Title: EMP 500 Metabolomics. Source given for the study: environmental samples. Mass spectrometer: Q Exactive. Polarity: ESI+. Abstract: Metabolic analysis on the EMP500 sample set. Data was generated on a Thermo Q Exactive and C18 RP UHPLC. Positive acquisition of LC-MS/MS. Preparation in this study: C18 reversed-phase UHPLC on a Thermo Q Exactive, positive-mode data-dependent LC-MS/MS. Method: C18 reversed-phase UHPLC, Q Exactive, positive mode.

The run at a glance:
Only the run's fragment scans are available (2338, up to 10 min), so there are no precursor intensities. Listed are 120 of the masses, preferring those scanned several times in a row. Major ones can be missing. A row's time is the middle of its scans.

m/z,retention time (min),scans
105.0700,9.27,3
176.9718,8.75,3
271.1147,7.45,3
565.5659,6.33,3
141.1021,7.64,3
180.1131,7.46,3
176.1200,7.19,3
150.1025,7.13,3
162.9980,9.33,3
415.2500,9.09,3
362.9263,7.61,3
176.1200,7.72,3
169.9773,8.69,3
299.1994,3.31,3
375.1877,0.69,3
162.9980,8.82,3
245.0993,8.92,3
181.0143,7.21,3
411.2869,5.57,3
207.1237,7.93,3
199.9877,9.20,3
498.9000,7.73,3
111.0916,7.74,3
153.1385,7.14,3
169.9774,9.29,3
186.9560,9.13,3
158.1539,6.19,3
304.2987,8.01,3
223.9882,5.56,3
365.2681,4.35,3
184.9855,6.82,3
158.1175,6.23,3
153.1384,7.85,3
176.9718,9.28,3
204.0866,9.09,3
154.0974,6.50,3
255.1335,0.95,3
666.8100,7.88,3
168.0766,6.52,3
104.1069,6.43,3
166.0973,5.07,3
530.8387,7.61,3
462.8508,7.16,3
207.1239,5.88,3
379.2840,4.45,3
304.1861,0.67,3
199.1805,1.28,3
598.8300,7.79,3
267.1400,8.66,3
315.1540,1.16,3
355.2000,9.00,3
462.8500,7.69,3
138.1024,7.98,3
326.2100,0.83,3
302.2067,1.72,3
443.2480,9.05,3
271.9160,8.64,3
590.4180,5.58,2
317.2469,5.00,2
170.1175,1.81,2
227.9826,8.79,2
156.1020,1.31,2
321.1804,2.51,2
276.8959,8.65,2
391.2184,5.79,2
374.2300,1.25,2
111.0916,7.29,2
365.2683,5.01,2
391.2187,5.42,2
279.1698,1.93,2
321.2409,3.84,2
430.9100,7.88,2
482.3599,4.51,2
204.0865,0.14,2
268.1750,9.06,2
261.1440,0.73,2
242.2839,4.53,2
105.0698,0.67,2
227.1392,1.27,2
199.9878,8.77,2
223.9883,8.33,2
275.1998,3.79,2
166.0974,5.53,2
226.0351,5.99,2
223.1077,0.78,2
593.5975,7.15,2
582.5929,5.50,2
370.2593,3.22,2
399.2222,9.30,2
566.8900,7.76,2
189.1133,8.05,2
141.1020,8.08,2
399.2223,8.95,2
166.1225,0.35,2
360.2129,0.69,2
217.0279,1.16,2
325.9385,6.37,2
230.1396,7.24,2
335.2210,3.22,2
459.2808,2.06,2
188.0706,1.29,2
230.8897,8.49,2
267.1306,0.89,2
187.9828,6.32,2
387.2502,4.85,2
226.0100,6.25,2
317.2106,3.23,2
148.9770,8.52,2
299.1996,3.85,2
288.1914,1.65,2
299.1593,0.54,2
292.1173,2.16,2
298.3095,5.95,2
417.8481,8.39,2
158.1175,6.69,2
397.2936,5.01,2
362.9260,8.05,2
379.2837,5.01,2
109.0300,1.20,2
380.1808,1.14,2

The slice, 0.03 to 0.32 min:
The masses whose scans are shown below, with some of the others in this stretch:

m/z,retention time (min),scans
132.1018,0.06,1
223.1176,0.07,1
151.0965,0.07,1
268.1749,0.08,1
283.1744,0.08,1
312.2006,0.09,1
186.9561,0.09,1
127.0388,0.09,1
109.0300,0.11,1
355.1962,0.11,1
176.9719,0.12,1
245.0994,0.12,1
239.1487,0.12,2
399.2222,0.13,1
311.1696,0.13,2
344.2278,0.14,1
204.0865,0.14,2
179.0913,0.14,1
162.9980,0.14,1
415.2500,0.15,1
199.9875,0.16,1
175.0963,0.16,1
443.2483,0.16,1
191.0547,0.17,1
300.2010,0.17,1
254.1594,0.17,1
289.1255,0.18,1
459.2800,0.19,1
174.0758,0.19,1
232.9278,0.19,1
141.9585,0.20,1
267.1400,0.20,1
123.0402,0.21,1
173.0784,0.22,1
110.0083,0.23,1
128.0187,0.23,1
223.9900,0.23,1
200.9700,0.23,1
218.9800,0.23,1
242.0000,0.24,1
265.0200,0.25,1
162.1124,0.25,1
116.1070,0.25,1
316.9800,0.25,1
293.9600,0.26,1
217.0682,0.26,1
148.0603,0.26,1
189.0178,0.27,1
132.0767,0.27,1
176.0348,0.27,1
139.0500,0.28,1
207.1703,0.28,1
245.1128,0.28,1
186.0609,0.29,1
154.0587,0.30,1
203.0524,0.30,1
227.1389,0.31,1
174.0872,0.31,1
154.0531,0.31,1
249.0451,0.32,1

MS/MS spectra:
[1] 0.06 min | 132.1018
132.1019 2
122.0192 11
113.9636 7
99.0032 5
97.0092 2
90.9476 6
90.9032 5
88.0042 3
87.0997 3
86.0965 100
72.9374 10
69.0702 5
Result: Ion C6H14NO2+, likely [M+H]+ of C6H13NO2; structure open. Class: Carboxylic acids and derivatives.
Candidates for C6H13NO2 [M+H]+, with the chance of each:
- Leucine, CC(C)CC(N)C(=O)O, p=0.17
- Isoleucine, CCC(C)C(N)C(=O)O, p=0.12
- Norleucine, CCCCC(N)C(=O)O, p=0.05
- not listed, p=0.66
Assigned peaks:
- 69.0702: C5H9+ (CH5NO2 lost)
- 86.0965: C5H12N+ (CH2O2 lost)
- 132.1019: C6H14NO2+ precursor

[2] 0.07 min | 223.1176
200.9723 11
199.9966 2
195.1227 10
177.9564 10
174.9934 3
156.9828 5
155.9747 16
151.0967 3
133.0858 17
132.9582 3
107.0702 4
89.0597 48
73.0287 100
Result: Ion C9H19O6+, likely [M+H]+ of C9H18O6; structure open.
Candidates for C9H18O6 [M+H]+, with the chance of each:
- 2-[2-[2-(2-hydroxyethoxy)ethoxy]ethoxy]ethyl formate, O=COCCOCCOCCOCCO, p=0.62
- not listed, p=0.38
Assigned peaks:
- 73.0287: C3H5O2+
- 89.0597: C4H9O2+
- 133.0858: C6H13O3+ (C3H6O3 lost)
- 195.1227: C8H19O5+ (CO lost)

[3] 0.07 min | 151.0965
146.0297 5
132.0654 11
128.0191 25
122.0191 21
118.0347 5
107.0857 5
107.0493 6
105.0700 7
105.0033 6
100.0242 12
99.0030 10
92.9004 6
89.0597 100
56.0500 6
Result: Ion C6H15O4+, likely [M+H]+ of C6H14O4; structure open.
Candidates for C6H14O4 [M+H]+, with the chance of each:
- Triethylene glycol, OCCOCCOCCO, p=0.56
- not listed, p=0.44
Assigned peaks:
- 89.0597: C4H9O2+ (C2H6O2 lost)

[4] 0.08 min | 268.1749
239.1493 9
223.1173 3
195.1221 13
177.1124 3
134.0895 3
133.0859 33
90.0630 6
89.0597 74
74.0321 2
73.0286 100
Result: Ion C11H26NO6+, likely [M+NH4]+ of C11H22O6; structure open.
Candidates for C11H22O6 [M+NH4]+, with the chance of each:
- CCOCCOCCOCCOCCOC=O (in silico), p=0.10
- 3-[2-[2-[2-(2-hydroxyethoxy)ethoxy]ethoxy]ethoxy]propanal, O=CCCOCCOCCOCCOCCO, p=0.09
- 2-[2-[2-[2-(oxiran-2-ylmethoxy)ethoxy]ethoxy]ethoxy]ethanol, OCCOCCOCCOCCOCC1CO1, p=0.04
- not listed, p=0.77
Assigned peaks:
- 73.0286: C3H5O2+
- 89.0597: C4H9O2+
- 133.0859: C6H13O3+
- 195.1221: C8H19O5+ (C3H7NO lost)
- 239.1493: C10H23O6+ (CH3N lost)

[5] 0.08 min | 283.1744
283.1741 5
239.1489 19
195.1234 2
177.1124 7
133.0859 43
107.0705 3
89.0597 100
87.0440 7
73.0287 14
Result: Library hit: Hexaethylene glycol; C12H26O7; [M+H]+; OCCOCCOCCOCCOCCOCCO.
Assigned peaks:
- 87.0440: C4H7O2+
- 89.0597: C4H9O2+ (*CCOCCO)
- 133.0859: C6H13O3+ (*CCOCCOCCO)
- 177.1124: C8H17O4+ (*CCOCCOCCOCCO)
- 195.1234: C8H19O5+ (*OCCOCCOCCOCCO)
- 239.1489: C10H23O6+ (C2H4O lost)
- 283.1741: C12H27O7+ precursor

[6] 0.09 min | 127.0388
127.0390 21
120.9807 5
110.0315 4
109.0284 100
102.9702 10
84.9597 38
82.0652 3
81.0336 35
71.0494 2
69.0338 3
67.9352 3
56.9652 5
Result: Ion formula C6H7O3+; adduct and structure open.
Assigned peaks:
- 81.0336: C5H5O+ (CH2O2 lost)
- 109.0284: C6H5O2+ (H2O lost)
- 127.0390: C6H7O3+ precursor

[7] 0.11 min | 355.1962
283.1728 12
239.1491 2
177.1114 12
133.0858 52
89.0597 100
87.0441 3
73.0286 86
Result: Ion C15H31O9+, likely [M+H]+ of C15H30O9; structure open.
Candidates for C15H30O9 [M+H]+, with the chance of each:
- O=COCCOCCOCCOCCOCCOCCOCCO (in silico), p=0.22
- not listed, p=0.78
Assigned peaks:
- 73.0286: C3H5O2+
- 89.0597: C4H9O2+
- 133.0858: C6H13O3+
- 177.1114: C8H17O4+

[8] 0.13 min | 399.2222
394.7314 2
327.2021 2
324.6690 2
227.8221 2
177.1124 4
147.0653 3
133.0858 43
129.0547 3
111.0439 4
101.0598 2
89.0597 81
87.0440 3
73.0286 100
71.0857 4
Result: Ion C17H35O10+, likely [M+H]+ of C17H34O10; structure open.
Candidates for C17H34O10 [M+H]+, with the chance of each:
- O=COCCOCCOCCOCCOCCOCCOCCOCCO (in silico), p=0.17
- O=C(O)CCOCCOCCOCCOCCOCCOCCOCCO, p=0.15
- not listed, p=0.68
Assigned peaks:
- 71.0857: C5H11+
- 73.0286: C3H5O2+
- 89.0597: C4H9O2+
- 133.0858: C6H13O3+
- 177.1124: C8H17O4+

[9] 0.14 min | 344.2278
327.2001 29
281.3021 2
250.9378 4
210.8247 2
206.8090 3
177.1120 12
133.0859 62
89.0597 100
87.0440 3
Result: Best structure, with high confidence: heptaethylene glycol, OCCOCCOCCOCCOCCOCCOCCO (C14H30O8, [M+NH4]+).
Candidates for C14H30O8 [M+NH4]+, with the chance of each:
- heptaethylene glycol, OCCOCCOCCOCCOCCOCCOCCO, p=0.96
- not listed, p=0.04
Assigned peaks:
- 89.0597: C4H9O2+ (*CCOCCO)
- 133.0859: C6H13O3+ (*CCOCCOCCO)
- 177.1120: C8H17O4+ (*CCOCCOCCOCCO)
- 327.2001: C14H31O8+ (NH3 lost)

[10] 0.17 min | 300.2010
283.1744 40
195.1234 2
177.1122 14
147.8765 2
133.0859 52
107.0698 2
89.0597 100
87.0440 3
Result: Best structure, with high confidence: Hexaethylene glycol, OCCOCCOCCOCCOCCOCCO (C12H26O7, [M+NH4]+). Class: Organooxygen compounds.
Candidates for C12H26O7 [M+NH4]+, with the chance of each:
- Hexaethylene glycol, OCCOCCOCCOCCOCCOCCO, p=0.95
- not listed, p=0.05
Assigned peaks:
- 89.0597: C4H9O2+ (*CCOCCO)
- 133.0859: C6H13O3+ (*CCOCCOCCO)
- 283.1744: C12H27O7+ (NH3 lost)

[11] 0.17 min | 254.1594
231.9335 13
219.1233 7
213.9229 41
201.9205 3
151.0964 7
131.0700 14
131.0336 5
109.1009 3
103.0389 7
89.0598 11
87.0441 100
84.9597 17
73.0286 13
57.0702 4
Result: Ion C10H24NO6+, likely [M+NH4]+ of C10H20O6; structure open.
Candidates for C10H20O6 [M+NH4]+, with the chance of each:
- O=CCOCCOCCOCCOCCO, p=0.15
- 2-[2-[2-(2-hydroxyethoxy)ethoxy]ethoxy]ethyl acetate, CC(=O)OCCOCCOCCOCCO (in silico), p=0.03
- not listed, p=0.82
Assigned peaks:
- 57.0702: C4H9+
- 73.0286: C3H5O2+
- 87.0441: C4H7O2+
- 89.0598: C4H9O2+
- 103.0389: C4H7O3+
- 131.0336: C5H7O4+
- 131.0700: C6H11O3+
- 151.0964: C6H15O4+
- 219.1233: C10H19O5+ (H2O + NH3 lost)

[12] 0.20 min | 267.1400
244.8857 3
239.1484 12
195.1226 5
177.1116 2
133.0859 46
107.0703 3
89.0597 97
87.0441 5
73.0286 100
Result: Low-mass fragments fit 89.0597 C4H9O2+, 87.0441 C4H7O2+, 73.0286 C3H5O2+. Commonly read as 89.0597 (polyethylene glycol unit), though other structures fit.

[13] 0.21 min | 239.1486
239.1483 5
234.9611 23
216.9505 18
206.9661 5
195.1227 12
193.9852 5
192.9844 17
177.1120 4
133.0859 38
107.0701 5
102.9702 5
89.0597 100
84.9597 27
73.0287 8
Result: [M+H]+ of C10H22O6; probably pentaethylene glycol, OCCOCCOCCOCCOCCO or a near isomer. Class: Organooxygen compounds.
Candidates for C10H22O6 [M+H]+, with the chance of each:
- pentaethylene glycol, OCCOCCOCCOCCOCCO, p=0.44
- not listed, p=0.56
Assigned peaks:
- 73.0287: C3H5O2+
- 89.0597: C4H9O2+
- 107.0701: C4H11O3+
- 133.0859: C6H13O3+
- 177.1120: C8H17O4+ (C2H6O2 lost)
- 195.1227: C8H19O5+ (C2H4O lost)
- 239.1483: C10H23O6+ precursor

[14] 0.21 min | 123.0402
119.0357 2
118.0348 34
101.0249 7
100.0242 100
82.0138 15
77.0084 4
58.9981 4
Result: Reads as magnesium adduct ion (MgC4H7N2O+).

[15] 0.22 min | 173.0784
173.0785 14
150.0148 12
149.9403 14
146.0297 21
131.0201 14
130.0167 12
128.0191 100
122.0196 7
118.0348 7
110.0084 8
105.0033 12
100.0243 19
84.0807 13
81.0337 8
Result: No annotation.

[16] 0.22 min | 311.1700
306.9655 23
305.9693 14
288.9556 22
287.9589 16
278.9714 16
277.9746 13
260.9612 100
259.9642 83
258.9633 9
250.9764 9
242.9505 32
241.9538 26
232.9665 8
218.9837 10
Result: Ion formula C13H27O8+; adduct and structure open. A better scan would help confirm this. Much of the strong signal is not assigned to this ion.

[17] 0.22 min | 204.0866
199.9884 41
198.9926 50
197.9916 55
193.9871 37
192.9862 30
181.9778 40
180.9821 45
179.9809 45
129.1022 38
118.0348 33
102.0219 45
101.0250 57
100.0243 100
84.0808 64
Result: Ion formula C8H14NO5+; adduct and structure open. A better scan would help confirm this. Much of the strong signal is not assigned to this ion.

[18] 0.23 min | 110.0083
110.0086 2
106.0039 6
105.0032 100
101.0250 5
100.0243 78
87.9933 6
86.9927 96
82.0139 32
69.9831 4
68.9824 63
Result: Reads as magnesium adduct ion (MgC3H4NO2+).

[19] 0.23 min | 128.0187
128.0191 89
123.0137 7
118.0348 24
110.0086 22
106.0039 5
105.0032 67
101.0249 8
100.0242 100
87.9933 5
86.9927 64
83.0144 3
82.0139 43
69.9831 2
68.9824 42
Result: Reads as magnesium adduct ion (MgC3H6NO3+).

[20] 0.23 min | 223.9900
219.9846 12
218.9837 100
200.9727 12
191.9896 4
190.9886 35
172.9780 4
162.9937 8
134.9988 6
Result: Reads as metal adduct ion.

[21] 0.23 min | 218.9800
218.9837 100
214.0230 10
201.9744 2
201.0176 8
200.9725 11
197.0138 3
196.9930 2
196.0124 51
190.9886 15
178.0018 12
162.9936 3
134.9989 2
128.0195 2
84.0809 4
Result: Reads as inorganic or metal-containing ion. A better scan would help confirm this.

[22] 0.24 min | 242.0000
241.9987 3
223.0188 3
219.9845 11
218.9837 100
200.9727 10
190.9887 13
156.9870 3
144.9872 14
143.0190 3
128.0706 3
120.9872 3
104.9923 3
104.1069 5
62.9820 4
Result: Reads as inorganic or metal-containing ion.

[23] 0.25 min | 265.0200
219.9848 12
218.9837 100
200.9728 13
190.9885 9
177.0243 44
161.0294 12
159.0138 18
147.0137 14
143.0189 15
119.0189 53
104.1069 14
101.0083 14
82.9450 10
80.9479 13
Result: Reads as inorganic or metal-containing ion. A better scan would help confirm this.

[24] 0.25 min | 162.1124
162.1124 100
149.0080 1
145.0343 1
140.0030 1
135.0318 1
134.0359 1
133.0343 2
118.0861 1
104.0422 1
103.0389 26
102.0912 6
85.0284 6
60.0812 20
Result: Ion formula C7H16NO3+; adduct and structure open.
Assigned peaks:
- 60.0812: C3H10N+
- 85.0284: C4H5O2+
- 102.0912: C5H12NO+ (C2H4O2 lost)
- 103.0389: C4H7O3+ (C3H9N lost)
- 162.1124: C7H16NO3+ precursor

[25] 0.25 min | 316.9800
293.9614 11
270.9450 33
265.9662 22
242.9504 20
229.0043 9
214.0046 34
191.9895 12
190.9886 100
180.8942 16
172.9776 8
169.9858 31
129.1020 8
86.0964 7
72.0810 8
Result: Reads as inorganic or metal-containing ion. A better scan would help confirm this.

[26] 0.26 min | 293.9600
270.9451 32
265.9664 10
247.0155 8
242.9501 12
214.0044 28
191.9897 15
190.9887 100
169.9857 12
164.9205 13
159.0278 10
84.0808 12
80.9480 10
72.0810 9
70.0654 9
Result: Reads as inorganic or metal-containing ion. A better scan would help confirm this.

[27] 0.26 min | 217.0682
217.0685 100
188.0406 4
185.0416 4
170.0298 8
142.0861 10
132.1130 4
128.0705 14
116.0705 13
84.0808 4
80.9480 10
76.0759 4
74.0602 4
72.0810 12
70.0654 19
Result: Losses from the precursor: CH4O to 185.0416. Low-mass fragments fit 74.0602 C3H8NO+, 70.0654 C4H8N+. Commonly read as 70.0654 (proline immonium), though other structures fit.

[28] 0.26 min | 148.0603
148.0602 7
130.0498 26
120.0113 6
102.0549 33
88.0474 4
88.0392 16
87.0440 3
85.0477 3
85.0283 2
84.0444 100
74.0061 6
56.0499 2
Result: Neutral formula C5H9NO4 ([M+H]+); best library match glutamic acid, SMILES NC(CCC(=O)O)C(=O)O.
Assigned peaks:
- 56.0499: C3H6N+ (C2H4O4 lost)
- 84.0444: C4H6NO+ (CH2O2 + H2O lost)
- 85.0283: C4H5O2+ (CH5NO2 lost)
- 102.0549: C4H8NO2+ (CH2O2 lost)
- 130.0498: C5H8NO3+ (H2O lost)
- 148.0602: C5H10NO4+ precursor

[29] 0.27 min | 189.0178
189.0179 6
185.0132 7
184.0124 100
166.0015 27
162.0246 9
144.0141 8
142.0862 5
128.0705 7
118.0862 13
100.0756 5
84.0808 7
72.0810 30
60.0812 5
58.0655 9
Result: Unassigned.

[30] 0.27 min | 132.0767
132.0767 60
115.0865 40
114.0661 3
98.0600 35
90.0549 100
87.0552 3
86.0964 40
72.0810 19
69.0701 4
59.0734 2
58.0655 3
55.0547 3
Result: Likely Creatine, CN(CC(=O)O)C(=N)N (C4H9N3O2, [M+H]+).

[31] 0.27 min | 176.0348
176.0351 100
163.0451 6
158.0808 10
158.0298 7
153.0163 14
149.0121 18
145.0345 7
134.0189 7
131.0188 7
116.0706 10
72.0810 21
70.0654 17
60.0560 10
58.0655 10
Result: No confident match or formula.

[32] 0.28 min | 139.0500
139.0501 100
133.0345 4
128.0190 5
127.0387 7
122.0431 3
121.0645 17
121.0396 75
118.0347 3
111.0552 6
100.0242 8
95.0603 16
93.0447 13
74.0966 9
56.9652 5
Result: Likely Urocanic acid, O=C(O)C=Cc1cnc[nH]1 (C6H6N2O2, [M+H]+). A better scan would help confirm this.
Candidates for C6H6N2O2 [M+H]+, with the chance of each:
- Urocanic acid, O=C(O)C=Cc1cnc[nH]1, p=0.72
- 2-(1H-pyrimidin-6-ylidene)acetic acid, O=C(O)C=C1C=CN=CN1, p=0.04
- not listed, p=0.24
Assigned peaks:
- 93.0447: C5H5N2+ (CH2O2 lost)
- 95.0603: C5H7N2+ (CO2 lost)
- 111.0552: C5H7N2O+ (CO lost)
- 121.0396: C6H5N2O+ (H2O lost)
- 139.0501: C6H7N2O2+ precursor

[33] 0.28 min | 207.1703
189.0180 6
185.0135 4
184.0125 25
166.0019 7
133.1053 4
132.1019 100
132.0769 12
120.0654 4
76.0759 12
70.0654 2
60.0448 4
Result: Tentative composition C9H23N2O3+. This ion alone may not settle the call.
Assigned peaks:
- 76.0759: C3H10NO+
- 132.1019: C6H14NO2+ (C3H9NO lost)

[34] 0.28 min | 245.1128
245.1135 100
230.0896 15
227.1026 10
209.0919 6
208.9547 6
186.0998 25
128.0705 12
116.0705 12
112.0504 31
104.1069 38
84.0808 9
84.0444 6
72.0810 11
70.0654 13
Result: Tentative composition C10H17N2O5+.
Assigned peaks:
- 70.0654: C4H8N+
- 72.0810: C4H10N+
- 84.0444: C4H6NO+
- 84.0808: C5H10N+
- 104.1069: C5H14NO+
- 116.0705: C5H10NO2+
- 128.0705: C6H10NO2+
- 209.0919: C10H13N2O3+ (2 H2O lost)
- 227.1026: C10H15N2O4+ (H2O lost)
- 230.0896: C9H14N2O5+•
- 245.1135: C10H17N2O5+ precursor

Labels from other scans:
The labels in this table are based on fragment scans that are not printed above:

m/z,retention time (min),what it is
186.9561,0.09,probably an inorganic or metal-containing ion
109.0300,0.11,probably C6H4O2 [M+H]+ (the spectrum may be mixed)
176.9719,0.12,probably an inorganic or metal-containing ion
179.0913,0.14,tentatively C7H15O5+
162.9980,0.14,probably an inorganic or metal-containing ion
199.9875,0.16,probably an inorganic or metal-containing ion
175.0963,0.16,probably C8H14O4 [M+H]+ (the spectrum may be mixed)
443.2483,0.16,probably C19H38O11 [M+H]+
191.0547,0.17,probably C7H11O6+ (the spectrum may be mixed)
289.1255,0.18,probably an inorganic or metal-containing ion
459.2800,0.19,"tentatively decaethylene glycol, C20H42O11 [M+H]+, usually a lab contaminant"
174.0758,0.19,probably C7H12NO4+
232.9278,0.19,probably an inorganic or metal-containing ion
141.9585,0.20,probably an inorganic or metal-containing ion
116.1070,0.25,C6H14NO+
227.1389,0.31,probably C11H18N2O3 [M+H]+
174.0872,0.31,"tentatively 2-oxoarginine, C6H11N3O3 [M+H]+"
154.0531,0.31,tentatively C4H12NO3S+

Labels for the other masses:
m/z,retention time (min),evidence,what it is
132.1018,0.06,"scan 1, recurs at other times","probably C6H13NO2 [M+H]+ (perhaps background, or a peak's tail)"
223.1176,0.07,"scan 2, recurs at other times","probably C9H18O6 [M+H]+ (perhaps background, or a peak's tail)"
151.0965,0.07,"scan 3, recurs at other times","probably C6H14O4 [M+H]+ (perhaps background, or a peak's tail)"
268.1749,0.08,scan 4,probably C11H22O6 [M+NH4]+
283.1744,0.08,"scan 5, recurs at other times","putatively Hexaethylene glycol, C12H26O7 [M+H]+, usually a lab contaminant (perhaps background, or a peak's tail)"
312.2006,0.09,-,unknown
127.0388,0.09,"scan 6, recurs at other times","C6H7O3+ (perhaps background, or a peak's tail)"
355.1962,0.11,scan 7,probably C15H30O9 [M+H]+
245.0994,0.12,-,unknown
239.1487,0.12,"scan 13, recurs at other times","likely pentaethylene glycol or an isomer, C10H22O6 [M+H]+, usually a lab contaminant (perhaps background, or a peak's tail)"
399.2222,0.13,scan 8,probably C17H34O10 [M+H]+
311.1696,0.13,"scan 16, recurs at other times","probably C13H27O8+ (the spectrum may be mixed) (perhaps background, or a peak's tail)"
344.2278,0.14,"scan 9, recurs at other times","heptaethylene glycol, C14H30O8 [M+NH4]+, usually a lab contaminant (perhaps background, or a peak's tail)"
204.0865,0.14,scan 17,probably C8H14NO5+ (the spectrum may be mixed)
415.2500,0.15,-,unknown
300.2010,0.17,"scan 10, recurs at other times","Hexaethylene glycol, C12H26O7 [M+NH4]+, usually a lab contaminant (perhaps background, or a peak's tail)"
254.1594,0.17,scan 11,probably C10H20O6 [M+NH4]+
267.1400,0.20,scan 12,unknown
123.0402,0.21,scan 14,probably a magnesium adduct ion
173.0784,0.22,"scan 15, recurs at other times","unknown (perhaps background, or a peak's tail)"
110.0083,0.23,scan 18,probably a magnesium adduct ion
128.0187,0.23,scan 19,probably a magnesium adduct ion
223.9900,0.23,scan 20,probably a metal adduct ion
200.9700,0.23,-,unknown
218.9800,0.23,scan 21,probably an inorganic or metal-containing ion
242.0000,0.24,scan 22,probably an inorganic or metal-containing ion
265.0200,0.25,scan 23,probably an inorganic or metal-containing ion
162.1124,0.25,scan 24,C7H16NO3+
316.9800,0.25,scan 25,probably an inorganic or metal-containing ion
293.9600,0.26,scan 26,probably an inorganic or metal-containing ion
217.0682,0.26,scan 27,unknown
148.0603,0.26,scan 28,"putatively glutamic acid, C5H9NO4 [M+H]+"
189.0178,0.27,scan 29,unknown
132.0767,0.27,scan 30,"likely Creatine, C4H9N3O2 [M+H]+"
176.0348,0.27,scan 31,unknown
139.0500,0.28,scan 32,"likely Urocanic acid, C6H6N2O2 [M+H]+"
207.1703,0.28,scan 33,tentatively C9H23N2O3+
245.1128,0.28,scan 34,tentatively C10H17N2O5+
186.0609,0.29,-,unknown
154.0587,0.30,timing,probably [M+Na]+ of the molecule that gives 132.0767 (likely Creatine)
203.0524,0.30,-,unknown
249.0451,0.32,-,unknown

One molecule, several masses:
- At 0.27 min, 2 masses probably come from one molecule, likely Creatine (C4H9N3O2): 132.0767 [M+H]+ and 154.0587 [M+Na]+.